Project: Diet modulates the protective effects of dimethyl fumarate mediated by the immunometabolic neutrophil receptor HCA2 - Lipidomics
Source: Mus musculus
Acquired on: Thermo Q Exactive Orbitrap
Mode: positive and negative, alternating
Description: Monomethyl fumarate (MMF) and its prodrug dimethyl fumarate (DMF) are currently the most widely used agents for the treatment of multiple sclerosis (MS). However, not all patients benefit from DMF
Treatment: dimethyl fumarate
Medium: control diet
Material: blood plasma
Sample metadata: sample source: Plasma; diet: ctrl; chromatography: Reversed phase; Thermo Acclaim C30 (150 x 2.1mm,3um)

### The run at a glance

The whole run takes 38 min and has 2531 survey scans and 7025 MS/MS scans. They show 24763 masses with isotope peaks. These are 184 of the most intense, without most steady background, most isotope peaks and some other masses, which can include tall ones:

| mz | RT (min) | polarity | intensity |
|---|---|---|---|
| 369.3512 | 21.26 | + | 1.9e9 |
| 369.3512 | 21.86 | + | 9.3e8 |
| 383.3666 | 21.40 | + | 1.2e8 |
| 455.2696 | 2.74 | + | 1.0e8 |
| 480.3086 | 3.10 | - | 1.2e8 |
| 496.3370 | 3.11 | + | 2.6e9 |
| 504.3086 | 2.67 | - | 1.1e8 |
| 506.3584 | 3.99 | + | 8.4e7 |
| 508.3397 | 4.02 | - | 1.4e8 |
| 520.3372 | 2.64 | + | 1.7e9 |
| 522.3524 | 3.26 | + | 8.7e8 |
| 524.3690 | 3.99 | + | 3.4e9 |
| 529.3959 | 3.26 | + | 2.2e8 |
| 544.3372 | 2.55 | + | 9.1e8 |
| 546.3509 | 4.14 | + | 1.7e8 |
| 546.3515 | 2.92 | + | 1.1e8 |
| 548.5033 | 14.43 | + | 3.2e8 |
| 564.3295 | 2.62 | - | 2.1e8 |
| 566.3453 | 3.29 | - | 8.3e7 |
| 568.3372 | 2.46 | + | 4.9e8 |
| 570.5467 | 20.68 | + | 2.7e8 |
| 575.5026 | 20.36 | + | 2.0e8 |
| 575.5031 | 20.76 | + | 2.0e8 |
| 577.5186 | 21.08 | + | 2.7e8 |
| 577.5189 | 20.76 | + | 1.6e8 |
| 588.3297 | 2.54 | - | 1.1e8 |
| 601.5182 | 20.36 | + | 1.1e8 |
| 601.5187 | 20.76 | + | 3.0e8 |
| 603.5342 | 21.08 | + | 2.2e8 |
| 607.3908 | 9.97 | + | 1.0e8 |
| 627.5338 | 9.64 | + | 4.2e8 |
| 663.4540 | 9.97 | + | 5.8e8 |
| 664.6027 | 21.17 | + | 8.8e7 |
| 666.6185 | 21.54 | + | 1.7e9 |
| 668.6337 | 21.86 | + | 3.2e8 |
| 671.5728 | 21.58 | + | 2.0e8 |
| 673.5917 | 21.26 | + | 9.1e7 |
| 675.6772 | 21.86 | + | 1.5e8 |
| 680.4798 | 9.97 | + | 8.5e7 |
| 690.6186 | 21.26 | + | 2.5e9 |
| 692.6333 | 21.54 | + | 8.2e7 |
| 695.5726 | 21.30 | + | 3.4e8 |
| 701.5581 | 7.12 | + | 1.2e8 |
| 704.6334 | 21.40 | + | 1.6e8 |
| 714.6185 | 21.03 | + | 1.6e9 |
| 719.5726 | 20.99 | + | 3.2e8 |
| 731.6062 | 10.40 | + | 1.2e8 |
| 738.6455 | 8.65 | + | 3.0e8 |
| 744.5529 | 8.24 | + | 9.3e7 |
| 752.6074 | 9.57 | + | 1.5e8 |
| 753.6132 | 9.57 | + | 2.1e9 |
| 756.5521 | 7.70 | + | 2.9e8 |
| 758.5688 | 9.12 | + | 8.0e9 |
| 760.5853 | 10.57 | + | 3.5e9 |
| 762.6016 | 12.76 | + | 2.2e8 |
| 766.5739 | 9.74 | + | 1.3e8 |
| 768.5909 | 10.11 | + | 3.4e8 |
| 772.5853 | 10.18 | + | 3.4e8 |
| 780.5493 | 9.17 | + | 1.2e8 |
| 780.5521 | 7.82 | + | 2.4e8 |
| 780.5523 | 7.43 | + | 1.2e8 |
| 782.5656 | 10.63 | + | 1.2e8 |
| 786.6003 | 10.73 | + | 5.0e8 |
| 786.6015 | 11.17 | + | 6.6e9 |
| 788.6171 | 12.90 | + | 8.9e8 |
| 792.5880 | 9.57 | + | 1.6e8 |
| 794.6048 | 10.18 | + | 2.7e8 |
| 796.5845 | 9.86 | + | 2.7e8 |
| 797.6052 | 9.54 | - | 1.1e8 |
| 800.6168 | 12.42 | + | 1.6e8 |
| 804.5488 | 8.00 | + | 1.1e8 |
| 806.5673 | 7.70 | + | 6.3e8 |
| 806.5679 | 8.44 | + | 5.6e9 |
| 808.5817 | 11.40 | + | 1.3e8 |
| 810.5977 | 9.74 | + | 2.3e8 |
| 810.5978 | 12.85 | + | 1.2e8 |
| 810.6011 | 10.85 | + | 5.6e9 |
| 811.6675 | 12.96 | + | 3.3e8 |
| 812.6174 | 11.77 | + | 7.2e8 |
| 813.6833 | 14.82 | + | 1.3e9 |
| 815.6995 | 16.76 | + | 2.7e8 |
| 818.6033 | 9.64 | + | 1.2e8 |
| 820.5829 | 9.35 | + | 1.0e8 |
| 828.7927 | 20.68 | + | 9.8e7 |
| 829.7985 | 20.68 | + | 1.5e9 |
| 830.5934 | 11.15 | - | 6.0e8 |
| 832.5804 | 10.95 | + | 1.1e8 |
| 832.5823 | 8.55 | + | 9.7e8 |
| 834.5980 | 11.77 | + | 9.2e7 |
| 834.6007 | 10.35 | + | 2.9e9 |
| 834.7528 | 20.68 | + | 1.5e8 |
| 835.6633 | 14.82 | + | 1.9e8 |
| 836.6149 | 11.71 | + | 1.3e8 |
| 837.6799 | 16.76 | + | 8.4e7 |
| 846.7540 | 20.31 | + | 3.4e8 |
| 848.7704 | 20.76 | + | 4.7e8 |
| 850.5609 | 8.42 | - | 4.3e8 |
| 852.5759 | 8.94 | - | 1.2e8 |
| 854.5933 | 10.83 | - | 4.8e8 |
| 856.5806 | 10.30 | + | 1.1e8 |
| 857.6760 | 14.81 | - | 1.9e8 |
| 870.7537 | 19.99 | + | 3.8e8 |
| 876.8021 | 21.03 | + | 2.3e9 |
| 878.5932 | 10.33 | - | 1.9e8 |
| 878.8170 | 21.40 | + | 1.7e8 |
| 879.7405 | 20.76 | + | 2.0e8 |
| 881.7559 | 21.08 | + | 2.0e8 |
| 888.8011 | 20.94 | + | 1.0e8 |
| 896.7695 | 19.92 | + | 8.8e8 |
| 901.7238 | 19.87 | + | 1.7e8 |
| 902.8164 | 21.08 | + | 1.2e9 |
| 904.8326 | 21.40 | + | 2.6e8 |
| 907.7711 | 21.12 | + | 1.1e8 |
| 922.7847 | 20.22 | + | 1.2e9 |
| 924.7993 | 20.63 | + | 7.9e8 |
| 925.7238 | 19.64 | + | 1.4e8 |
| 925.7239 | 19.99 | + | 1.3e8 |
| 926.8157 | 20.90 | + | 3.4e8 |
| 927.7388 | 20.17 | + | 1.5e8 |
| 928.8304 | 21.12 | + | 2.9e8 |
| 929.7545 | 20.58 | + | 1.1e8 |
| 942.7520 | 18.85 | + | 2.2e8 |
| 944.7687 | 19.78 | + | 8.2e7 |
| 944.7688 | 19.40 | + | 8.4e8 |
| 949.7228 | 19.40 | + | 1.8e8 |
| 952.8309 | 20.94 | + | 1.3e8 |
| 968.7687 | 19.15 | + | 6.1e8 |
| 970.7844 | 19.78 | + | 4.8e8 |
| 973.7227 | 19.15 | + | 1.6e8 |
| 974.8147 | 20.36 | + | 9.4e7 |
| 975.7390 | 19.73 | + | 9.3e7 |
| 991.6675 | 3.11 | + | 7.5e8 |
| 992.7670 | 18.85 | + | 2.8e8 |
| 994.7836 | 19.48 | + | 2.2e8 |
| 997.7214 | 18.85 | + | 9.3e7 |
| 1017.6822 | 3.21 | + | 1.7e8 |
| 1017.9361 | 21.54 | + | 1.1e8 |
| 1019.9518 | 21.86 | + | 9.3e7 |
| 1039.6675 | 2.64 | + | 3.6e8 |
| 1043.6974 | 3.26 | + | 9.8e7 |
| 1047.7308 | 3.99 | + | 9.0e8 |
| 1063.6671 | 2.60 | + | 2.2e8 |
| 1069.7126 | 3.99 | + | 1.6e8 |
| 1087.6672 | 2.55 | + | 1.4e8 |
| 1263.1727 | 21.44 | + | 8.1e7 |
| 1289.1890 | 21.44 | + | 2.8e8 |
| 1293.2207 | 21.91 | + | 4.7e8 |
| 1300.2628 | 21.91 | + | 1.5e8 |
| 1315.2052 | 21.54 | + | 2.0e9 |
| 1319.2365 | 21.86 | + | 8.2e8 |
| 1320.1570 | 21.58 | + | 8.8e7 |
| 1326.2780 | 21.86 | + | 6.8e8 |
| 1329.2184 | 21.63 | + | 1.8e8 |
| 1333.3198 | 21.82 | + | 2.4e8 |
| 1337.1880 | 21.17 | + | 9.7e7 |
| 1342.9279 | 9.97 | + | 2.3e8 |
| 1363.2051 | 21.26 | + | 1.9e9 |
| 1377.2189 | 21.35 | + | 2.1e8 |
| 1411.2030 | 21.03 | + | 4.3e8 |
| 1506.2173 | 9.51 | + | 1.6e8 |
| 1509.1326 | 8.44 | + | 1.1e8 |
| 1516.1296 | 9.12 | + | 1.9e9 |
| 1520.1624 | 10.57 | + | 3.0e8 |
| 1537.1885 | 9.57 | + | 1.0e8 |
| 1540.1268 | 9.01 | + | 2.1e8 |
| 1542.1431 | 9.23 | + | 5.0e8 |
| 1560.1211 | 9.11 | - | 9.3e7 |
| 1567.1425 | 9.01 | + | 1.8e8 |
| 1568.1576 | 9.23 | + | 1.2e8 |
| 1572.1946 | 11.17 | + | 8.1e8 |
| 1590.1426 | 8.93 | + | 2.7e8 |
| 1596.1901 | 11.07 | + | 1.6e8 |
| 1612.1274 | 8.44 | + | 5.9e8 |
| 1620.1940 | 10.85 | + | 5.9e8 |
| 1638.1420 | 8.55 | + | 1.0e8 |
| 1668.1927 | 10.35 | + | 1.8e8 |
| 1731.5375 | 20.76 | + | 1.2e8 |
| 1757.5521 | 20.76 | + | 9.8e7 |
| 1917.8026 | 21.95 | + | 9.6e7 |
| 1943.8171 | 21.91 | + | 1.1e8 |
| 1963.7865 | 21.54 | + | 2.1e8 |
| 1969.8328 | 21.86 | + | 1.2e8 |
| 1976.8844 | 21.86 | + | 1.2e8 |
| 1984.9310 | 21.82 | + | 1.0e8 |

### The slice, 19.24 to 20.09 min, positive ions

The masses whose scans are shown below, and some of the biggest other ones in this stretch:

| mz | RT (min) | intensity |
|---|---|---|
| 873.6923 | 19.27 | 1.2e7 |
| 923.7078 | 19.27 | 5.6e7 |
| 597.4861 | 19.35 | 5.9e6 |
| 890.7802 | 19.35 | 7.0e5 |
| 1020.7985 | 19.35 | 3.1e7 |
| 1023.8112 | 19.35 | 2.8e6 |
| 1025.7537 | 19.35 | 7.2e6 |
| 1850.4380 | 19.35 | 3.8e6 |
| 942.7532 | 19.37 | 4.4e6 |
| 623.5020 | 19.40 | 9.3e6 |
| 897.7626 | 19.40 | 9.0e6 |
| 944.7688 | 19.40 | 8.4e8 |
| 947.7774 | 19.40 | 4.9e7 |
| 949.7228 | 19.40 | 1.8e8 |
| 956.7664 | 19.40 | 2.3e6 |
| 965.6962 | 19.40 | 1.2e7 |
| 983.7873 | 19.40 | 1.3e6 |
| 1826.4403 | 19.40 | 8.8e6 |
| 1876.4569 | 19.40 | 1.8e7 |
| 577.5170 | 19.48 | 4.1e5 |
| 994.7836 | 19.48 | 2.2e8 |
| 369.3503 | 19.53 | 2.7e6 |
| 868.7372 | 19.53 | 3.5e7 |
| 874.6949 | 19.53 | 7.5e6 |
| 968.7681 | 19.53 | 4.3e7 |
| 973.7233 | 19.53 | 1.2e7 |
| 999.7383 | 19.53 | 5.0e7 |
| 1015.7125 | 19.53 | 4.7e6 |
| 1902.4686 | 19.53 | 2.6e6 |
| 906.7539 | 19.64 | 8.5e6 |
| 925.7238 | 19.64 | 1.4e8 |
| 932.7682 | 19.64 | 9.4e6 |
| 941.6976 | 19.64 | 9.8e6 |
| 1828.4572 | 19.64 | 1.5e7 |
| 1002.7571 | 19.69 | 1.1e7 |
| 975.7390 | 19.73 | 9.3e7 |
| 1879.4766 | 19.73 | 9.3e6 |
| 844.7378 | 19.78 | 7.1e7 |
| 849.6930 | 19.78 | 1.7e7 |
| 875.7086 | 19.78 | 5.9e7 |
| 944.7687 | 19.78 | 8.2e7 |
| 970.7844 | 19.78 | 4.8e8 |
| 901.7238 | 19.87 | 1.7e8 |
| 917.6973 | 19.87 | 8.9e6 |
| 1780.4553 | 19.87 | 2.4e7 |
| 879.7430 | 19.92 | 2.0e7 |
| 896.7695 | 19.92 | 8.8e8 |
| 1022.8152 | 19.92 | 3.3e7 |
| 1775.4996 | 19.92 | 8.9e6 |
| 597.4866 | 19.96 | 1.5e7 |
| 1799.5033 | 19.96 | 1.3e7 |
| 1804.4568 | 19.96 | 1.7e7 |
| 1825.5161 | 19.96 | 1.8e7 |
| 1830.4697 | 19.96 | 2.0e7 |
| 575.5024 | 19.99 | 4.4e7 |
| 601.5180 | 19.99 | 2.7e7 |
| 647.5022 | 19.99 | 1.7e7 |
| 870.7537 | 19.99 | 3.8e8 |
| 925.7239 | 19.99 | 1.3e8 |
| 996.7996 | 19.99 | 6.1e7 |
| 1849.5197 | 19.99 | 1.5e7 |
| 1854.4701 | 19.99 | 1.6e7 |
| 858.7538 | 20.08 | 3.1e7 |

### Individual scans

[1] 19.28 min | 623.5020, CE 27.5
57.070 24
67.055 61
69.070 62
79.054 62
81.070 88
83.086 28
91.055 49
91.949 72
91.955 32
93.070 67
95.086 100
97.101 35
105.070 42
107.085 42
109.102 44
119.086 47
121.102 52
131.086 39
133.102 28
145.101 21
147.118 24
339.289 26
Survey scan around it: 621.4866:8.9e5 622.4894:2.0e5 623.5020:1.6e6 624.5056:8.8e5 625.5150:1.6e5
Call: Tentative composition C41H67O4+.
Assigned peaks:
  57.070 C4H9+
  67.055 C5H7+
  69.070 C5H9+
  79.054 C6H7+
  81.070 C6H9+
  83.086 C6H11+
  91.055 C7H7+
  93.070 C7H9+
  95.086 C7H11+
  97.101 C7H13+
  105.070 C8H9+
  107.085 C8H11+
  109.102 C8H13+
  119.086 C9H11+
  121.102 C9H13+
  131.086 C10H11+
  133.102 C10H13+
  145.101 C11H13+
  147.118 C11H15+
  339.289 C21H39O3+

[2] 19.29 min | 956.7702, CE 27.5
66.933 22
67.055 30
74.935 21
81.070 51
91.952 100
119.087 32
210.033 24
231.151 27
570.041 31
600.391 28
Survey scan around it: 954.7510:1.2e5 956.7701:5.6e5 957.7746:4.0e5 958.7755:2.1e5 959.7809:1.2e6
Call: Tentative composition C62H102NO6+. Much of the strong signal is not assigned to this ion.

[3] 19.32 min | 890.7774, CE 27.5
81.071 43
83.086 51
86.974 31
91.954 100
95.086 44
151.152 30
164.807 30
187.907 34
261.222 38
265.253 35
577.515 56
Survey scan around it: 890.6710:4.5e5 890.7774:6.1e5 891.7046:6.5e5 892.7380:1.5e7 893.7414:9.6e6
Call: The ion is C55H104NO7+. A better scan would help confirm this.

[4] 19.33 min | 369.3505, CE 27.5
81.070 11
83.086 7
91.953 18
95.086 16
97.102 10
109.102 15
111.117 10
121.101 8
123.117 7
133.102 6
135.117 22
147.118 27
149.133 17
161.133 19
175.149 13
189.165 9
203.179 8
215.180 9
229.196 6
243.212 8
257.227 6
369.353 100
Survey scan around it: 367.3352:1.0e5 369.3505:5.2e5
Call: The ion is C27H45+.
Assigned peaks:
  81.070 C6H9+
  83.086 C6H11+
  95.086 C7H11+
  97.102 C7H13+
  109.102 C8H13+
  111.117 C8H15+
  121.101 C9H13+
  123.117 C9H15+
  133.102 C10H13+
  135.117 C10H15+
  147.118 C11H15+
  149.133 C11H17+
  161.133 C12H17+
  175.149 C13H19+ (loss of C14H26)
  189.165 C14H21+ (loss of C13H24)
  203.179 C15H23+ (loss of C12H22)
  215.180 C16H23+ (loss of C11H22)
  229.196 C17H25+ (loss of C10H20)
  243.212 C18H27+ (loss of C9H18)
  257.227 C19H29+ (loss of C8H16)
  369.353 precursor

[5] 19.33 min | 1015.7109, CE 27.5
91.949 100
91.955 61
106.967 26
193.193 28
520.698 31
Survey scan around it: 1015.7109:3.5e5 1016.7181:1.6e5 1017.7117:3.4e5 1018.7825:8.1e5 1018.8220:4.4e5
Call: Tentative composition C65H100KO6+. This ion alone may not settle the call. Much of the strong signal is not assigned to this ion.

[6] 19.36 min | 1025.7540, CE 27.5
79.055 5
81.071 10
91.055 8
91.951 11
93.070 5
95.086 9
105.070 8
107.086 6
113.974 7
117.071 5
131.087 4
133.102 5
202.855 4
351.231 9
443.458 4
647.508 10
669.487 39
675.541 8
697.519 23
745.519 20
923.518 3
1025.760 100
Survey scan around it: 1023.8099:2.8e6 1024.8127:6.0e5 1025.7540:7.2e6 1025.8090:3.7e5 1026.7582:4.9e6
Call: Tentative composition C67H102NaO6+.
Assigned peaks:
  79.055 C6H7+
  81.071 C6H9+
  91.055 C7H7+
  93.070 C7H9+
  95.086 C7H11+
  105.070 C8H9+
  107.086 C8H11+
  117.071 C9H9+
  131.087 C10H11+
  133.102 C10H13+
  647.508 C43H67O4+
  675.541 C45H71O4+
  1025.760 precursor

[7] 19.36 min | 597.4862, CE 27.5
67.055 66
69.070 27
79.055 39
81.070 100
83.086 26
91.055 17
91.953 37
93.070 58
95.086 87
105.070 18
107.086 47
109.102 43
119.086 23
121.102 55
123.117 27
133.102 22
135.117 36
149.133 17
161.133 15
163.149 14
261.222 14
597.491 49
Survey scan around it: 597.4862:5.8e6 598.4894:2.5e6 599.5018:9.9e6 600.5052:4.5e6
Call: Tentative composition C39H65O4+.
Assigned peaks:
  67.055 C5H7+
  69.070 C5H9+
  79.055 C6H7+
  81.070 C6H9+
  83.086 C6H11+
  91.055 C7H7+
  93.070 C7H9+
  95.086 C7H11+
  105.070 C8H9+
  107.086 C8H11+
  109.102 C8H13+
  119.086 C9H11+
  121.102 C9H13+
  123.117 C9H15+
  133.102 C10H13+
  135.117 C10H15+
  149.133 C11H17+
  161.133 C12H17+
  163.149 C12H19+
  261.222 C18H29O+
  597.491 precursor

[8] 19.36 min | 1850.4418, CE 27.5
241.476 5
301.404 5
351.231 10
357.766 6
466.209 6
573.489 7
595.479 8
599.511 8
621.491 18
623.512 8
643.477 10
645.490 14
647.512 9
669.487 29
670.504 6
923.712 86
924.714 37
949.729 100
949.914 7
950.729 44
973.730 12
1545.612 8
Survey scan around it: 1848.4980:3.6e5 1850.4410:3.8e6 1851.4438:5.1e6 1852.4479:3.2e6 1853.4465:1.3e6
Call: Tentative composition C122H193O12+. This ion alone may not settle the call. Much of the strong signal is not assigned to this ion.

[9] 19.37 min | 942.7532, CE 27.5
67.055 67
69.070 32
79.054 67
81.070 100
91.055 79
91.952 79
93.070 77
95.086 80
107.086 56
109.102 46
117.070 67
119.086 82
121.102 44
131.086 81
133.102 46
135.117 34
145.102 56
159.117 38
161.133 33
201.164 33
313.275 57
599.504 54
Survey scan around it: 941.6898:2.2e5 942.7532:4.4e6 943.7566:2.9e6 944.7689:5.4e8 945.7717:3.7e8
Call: Likely formula C61H96O6 ([M+NH4]+, ion C61H100NO6+).
Assigned peaks:
  67.055 C5H7+
  69.070 C5H9+
  79.054 C6H7+
  81.070 C6H9+
  91.055 C7H7+
  93.070 C7H9+
  95.086 C7H11+
  107.086 C8H11+
  109.102 C8H13+
  117.070 C9H9+
  119.086 C9H11+
  121.102 C9H13+
  131.086 C10H11+
  133.102 C10H13+
  135.117 C10H15+
  145.102 C11H13+
  159.117 C12H15+
  161.133 C12H17+
  201.164 C15H21+
  313.275 C19H37O3+
  599.504 C39H67O4+

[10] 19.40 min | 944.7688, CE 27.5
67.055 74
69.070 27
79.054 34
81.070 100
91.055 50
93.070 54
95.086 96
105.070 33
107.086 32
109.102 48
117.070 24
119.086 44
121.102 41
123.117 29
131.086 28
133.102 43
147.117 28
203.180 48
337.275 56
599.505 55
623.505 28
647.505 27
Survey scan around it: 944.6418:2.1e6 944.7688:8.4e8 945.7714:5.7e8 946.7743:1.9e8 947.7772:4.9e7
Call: Lipid: TG 58:10 (C61H98O6, [M+NH4]+).
Assigned peaks:
  67.055 C5H7+
  69.070 C5H9+
  79.054 C6H7+
  81.070 C6H9+
  91.055 C7H7+
  93.070 C7H9+
  95.086 C7H11+
  105.070 C8H9+
  107.086 C8H11+
  109.102 C8H13+
  117.070 C9H9+
  119.086 C9H11+
  121.102 C9H13+
  123.117 C9H15+
  131.086 C10H11+
  133.102 C10H13+
  147.117 C11H15+
  203.180 C15H23+
  337.275 C21H37O3+
  599.505 C39H67O4+
  623.505 C41H67O4+
  647.505 C43H67O4+

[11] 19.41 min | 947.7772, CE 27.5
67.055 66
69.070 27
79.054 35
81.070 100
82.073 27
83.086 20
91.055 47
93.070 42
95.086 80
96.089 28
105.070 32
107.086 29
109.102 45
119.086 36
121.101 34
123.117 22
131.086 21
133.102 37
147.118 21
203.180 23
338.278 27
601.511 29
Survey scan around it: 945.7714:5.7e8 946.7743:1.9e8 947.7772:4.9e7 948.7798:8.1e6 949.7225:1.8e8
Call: The ion is C60H103N2O6+. This ion alone may not settle the call.
Assigned peaks:
  67.055 C5H7+
  69.070 C5H9+
  79.054 C6H7+
  81.070 C6H9+
  83.086 C6H11+
  91.055 C7H7+
  93.070 C7H9+
  95.086 C7H11+
  105.070 C8H9+
  107.086 C8H11+
  109.102 C8H13+
  119.086 C9H11+
  121.101 C9H13+
  123.117 C9H15+
  131.086 C10H11+
  133.102 C10H13+
  147.118 C11H15+
  203.180 C15H23+
  601.511 C41H65N2O+

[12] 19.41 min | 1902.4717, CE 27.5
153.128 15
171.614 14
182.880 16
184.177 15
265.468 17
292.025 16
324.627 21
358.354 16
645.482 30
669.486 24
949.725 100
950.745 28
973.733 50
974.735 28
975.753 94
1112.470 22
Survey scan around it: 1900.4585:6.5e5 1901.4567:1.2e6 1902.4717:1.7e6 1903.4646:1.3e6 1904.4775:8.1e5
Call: Tentative composition C126H197O12+. This ion alone may not settle the call. Much of the strong signal is not assigned to this ion.

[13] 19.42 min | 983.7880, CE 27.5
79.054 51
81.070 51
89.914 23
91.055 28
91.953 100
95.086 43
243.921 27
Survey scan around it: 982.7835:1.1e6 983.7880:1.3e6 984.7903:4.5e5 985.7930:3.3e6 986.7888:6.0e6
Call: By mass alone: 95.086 C7H11+, 91.055 C7H7+, 81.070 C6H9+, 79.054 C6H7+. No formula scored well. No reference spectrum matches.

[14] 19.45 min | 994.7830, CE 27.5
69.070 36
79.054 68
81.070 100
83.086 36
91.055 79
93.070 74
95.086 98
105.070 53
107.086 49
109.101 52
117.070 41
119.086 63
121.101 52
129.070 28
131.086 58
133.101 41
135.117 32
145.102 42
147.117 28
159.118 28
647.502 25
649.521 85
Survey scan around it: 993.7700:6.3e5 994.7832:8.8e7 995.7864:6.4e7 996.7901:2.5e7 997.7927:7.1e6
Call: Appears at about the same time as scan 5, and the two masses fit one molecule, C65H100O6, as [M+K]+ there and [M+NH4]+ here. The ion is then C65H104NO6+.
Assigned peaks:
  69.070 C5H9+
  79.054 C6H7+
  81.070 C6H9+
  83.086 C6H11+
  91.055 C7H7+
  93.070 C7H9+
  95.086 C7H11+
  105.070 C8H9+
  107.086 C8H11+
  109.101 C8H13+
  117.070 C9H9+
  119.086 C9H11+
  121.101 C9H13+
  129.070 C10H9+
  131.086 C10H11+
  133.101 C10H13+
  135.117 C10H15+
  145.102 C11H13+
  147.117 C11H15+
  159.118 C12H15+
  647.502 C43H67O4+
  649.521 C43H69O4+

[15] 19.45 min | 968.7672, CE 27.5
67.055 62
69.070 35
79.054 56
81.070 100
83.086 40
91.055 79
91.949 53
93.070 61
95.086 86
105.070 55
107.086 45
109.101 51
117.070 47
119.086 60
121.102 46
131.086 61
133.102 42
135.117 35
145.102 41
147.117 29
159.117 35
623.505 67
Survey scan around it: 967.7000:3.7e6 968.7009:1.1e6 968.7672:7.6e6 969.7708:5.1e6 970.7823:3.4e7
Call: Tentative composition C63H102NO6+.
Assigned peaks:
  67.055 C5H7+
  69.070 C5H9+
  79.054 C6H7+
  81.070 C6H9+
  83.086 C6H11+
  91.055 C7H7+
  93.070 C7H9+
  95.086 C7H11+
  105.070 C8H9+
  107.086 C8H11+
  109.101 C8H13+
  117.070 C9H9+
  119.086 C9H11+
  121.102 C9H13+
  131.086 C10H11+
  133.102 C10H13+
  135.117 C10H15+
  145.102 C11H13+
  147.117 C11H15+
  159.117 C12H15+
  623.505 C41H67O4+

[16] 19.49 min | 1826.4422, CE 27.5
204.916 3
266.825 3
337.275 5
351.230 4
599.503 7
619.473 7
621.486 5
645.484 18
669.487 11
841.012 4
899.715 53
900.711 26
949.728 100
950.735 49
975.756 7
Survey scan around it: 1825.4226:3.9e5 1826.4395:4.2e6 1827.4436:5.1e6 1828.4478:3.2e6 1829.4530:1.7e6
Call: Tentative composition C120H193O12+. This ion alone may not settle the call. Much of the strong signal is not assigned to this ion.

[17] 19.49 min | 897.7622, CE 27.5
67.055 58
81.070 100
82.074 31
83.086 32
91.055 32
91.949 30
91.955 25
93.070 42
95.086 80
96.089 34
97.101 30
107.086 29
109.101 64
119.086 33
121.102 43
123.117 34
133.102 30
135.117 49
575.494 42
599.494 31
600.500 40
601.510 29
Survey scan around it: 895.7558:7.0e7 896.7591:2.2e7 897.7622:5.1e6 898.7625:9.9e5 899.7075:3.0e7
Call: The ion is C56H101N2O6+. This ion alone may not settle the call.
Assigned peaks:
  67.055 C5H7+
  81.070 C6H9+
  83.086 C6H11+
  91.055 C7H7+
  93.070 C7H9+
  95.086 C7H11+
  97.101 C7H13+
  107.086 C8H11+
  109.101 C8H13+
  119.086 C9H11+
  121.102 C9H13+
  123.117 C9H15+
  133.102 C10H13+
  135.117 C10H15+
  575.494 C36H65NO4+•
  599.494 C38H65NO4+•
  600.500 C38H66NO4+
  601.510 C38H67NO4+•

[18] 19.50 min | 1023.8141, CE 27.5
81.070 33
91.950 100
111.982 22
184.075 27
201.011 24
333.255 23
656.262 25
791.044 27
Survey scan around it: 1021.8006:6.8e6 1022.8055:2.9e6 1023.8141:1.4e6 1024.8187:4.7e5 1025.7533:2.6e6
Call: Tentative composition C66H107N2O6+. This ion alone may not settle the call. Much of the strong signal is not assigned to this ion.

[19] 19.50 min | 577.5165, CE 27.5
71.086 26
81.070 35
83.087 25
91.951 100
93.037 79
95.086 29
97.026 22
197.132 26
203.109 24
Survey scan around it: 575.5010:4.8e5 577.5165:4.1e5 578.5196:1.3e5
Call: Tentative composition C37H69O4+. A better scan would help confirm this. Much of the strong signal is not assigned to this ion.

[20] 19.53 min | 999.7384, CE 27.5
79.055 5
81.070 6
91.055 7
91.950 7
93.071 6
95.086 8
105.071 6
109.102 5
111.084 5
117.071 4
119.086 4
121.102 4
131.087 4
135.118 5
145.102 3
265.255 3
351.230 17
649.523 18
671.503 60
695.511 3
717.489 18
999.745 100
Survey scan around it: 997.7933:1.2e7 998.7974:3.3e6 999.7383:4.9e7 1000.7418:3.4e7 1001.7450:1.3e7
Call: This mass peaks at the same time as that of scan 5, and the two masses fit one molecule, C65H100O6, as [M+K]+ there and [M+Na]+ here. So this ion is probably C65H100NaO6+.
Assigned peaks:
  79.055 C6H7+
  81.070 C6H9+
  91.055 C7H7+
  93.071 C7H9+
  95.086 C7H11+
  105.071 C8H9+
  109.102 C8H13+
  117.071 C9H9+
  119.086 C9H11+
  121.102 C9H13+
  131.087 C10H11+
  135.118 C10H15+
  145.102 C11H13+
  265.255 C18H33O+
  999.745 precursor

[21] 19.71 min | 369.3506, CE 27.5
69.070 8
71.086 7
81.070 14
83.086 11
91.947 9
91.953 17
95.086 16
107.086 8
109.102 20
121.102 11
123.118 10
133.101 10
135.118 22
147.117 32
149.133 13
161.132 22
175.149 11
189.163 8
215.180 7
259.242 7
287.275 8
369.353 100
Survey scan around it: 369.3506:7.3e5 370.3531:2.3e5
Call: The ion is C27H45+.
Assigned peaks:
  69.070 C5H9+
  71.086 C5H11+
  81.070 C6H9+
  83.086 C6H11+
  95.086 C7H11+
  107.086 C8H11+
  109.102 C8H13+
  121.102 C9H13+
  123.118 C9H15+
  133.101 C10H13+
  135.118 C10H15+
  147.117 C11H15+
  149.133 C11H17+
  161.132 C12H17+
  175.149 C13H19+ (loss of C14H26)
  189.163 C14H21+ (loss of C13H24)
  215.180 C16H23+ (loss of C11H22)
  259.242 C19H31+ (loss of C8H14)
  287.275 C21H35+ (loss of C6H10)
  369.353 precursor

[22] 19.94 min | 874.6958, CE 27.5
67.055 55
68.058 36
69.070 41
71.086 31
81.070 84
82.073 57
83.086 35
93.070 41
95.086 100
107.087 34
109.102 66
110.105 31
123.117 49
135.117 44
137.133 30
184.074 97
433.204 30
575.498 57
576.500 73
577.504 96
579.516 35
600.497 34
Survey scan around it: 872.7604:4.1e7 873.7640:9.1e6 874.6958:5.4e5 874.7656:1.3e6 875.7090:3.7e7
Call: By mass alone: 137.133 C10H17+, 135.117 C10H15+, 123.117 C9H15+, 109.102 C8H13+, 107.087 C8H11+, 95.086 C7H11+, 93.070 C7H9+, 83.086 C6H11+, 81.070 C6H9+, 71.086 C5H11+, 69.070 C5H9+, 67.055 C5H7+. No formula scored well. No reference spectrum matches. The spectrum may be mixed.

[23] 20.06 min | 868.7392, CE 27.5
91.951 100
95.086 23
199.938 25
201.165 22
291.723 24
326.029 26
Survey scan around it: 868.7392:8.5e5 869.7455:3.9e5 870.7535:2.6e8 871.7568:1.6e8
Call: Tentative composition C55H98NO6+. Much of the strong signal is not assigned to this ion.

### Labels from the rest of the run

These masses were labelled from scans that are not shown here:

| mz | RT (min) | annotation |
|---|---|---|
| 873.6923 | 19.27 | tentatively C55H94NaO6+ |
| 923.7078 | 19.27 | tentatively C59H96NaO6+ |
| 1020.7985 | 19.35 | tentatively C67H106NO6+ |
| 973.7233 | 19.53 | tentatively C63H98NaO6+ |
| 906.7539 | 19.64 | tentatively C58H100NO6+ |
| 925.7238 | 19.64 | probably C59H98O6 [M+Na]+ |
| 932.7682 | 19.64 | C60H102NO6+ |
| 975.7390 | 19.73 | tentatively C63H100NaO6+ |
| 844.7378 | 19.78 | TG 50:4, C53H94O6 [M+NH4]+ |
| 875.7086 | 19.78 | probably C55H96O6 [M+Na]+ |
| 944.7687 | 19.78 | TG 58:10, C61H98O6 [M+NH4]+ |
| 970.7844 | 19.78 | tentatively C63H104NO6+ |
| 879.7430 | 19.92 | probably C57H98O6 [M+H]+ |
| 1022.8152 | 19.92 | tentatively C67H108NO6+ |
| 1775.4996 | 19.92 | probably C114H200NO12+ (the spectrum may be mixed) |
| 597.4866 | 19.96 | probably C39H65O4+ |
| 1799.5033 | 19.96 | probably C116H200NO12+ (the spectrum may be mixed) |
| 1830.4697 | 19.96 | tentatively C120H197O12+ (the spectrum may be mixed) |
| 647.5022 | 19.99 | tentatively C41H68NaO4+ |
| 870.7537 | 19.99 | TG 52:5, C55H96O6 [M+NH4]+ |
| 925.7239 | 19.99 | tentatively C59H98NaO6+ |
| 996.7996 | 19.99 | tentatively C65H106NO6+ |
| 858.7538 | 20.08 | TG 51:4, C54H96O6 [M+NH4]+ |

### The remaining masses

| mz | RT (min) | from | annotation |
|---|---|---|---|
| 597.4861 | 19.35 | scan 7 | tentatively C39H65O4+ |
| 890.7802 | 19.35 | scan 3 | probably C55H104NO7+ |
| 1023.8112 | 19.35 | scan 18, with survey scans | probably an isotope peak of 1020.7985, and not the ion that its scan alone suggests |
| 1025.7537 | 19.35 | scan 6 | tentatively C67H102NaO6+ |
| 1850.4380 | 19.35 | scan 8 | tentatively C122H193O12+ (the spectrum may be mixed) |
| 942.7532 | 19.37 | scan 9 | probably C61H96O6 [M+NH4]+ |
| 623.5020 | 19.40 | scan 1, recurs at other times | tentatively C41H67O4+ (perhaps background, or a peak's tail) |
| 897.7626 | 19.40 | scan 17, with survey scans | probably an isotope peak of 894.7531, and not the ion that its scan alone suggests |
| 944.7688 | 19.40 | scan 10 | TG 58:10, C61H98O6 [M+NH4]+ |
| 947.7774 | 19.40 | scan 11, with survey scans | probably an isotope peak of 944.7688, and not the ion that its scan alone suggests |
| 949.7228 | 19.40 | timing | probably [M+Na]+ of the molecule that gives 944.7688 (TG 58:10) |
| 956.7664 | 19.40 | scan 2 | tentatively C62H102NO6+ (the spectrum may be mixed) |
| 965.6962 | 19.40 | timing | probably [M+K]+ of the molecule that gives 944.7688 (TG 58:10) |
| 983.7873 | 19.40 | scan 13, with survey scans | probably an isotope peak of 982.7831 |
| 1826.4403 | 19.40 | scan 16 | tentatively C120H193O12+ (the spectrum may be mixed) |
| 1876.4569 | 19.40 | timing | probably [2M+Na]+ of the molecule that gives 944.7688 (TG 58:10) |
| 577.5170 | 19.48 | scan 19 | tentatively C37H69O4+ (the spectrum may be mixed) |
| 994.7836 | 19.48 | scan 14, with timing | probably [M+NH4]+ of the molecule that gives 999.7383 (C65H100O6) |
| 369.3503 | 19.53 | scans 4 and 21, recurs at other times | C27H45+ (perhaps background, or a peak's tail) |
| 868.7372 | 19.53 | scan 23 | tentatively C55H98NO6+ (the spectrum may be mixed) |
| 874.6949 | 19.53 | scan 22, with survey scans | probably an isotope peak of 873.6924 |
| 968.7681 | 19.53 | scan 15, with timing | probably [M+NH4]+ of the molecule that gives 973.7233 (tentatively C63H98O6) |
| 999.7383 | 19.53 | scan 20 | probably C65H100O6 [M+Na]+ |
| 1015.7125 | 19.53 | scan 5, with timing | probably [M+K]+ of the molecule that gives 999.7383 (C65H100O6) |
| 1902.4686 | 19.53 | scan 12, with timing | probably [2M+H]+ of the molecule that gives 973.7233 (tentatively C63H98O6) |
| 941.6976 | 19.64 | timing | probably [M+K]+ of the molecule that gives 925.7238 (C59H98O6) |
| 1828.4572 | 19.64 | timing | probably [2M+Na]+ of the molecule that gives 925.7238 (C59H98O6) |
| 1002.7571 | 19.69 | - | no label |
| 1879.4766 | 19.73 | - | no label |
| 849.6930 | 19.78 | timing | probably [M+Na]+ of the molecule that gives 844.7378 (TG 50:4) |
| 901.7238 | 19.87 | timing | probably [M+Na]+ of the molecule that gives 879.7430 (C57H98O6) |
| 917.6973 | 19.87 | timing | probably [M+K]+ of the molecule that gives 879.7430 (C57H98O6) |
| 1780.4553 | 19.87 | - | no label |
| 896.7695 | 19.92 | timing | probably [M+NH4]+ of the molecule that gives 879.7430 (C57H98O6) |
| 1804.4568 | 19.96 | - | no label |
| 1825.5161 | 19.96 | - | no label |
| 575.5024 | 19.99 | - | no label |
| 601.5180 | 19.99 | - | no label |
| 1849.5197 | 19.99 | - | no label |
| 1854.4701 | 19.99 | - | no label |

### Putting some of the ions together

- At 19.40 min, 4 masses probably come from one molecule, TG 58:10 (C61H98O6): 944.7688 [M+NH4]+, 949.7228 [M+Na]+, 965.6962 [M+K]+ and 1876.4569 [2M+Na]+.
- At 19.53 min, 3 masses probably come from one molecule, C65H100O6: 999.7383 [M+Na]+, 994.7836 [M+NH4]+ and 1015.7125 [M+K]+.
- At 19.53 min, 3 masses probably come from one molecule, C63H98O6: 973.7233 [M+Na]+, 968.7681 [M+NH4]+ and 1902.4686 [2M+H]+.
- At 19.64 min, 3 masses probably come from one molecule, C59H98O6: 925.7238 [M+Na]+, 941.6976 [M+K]+ and 1828.4572 [2M+Na]+.
- At 19.78 min, 2 masses probably come from one molecule, TG 50:4 (C53H94O6): 844.7378 [M+NH4]+ and 849.6930 [M+Na]+.
- At 19.92 min, 4 masses probably come from one molecule, C57H98O6: 879.7430 [M+H]+, 901.7238 [M+Na]+, 896.7695 [M+NH4]+ and 917.6973 [M+K]+.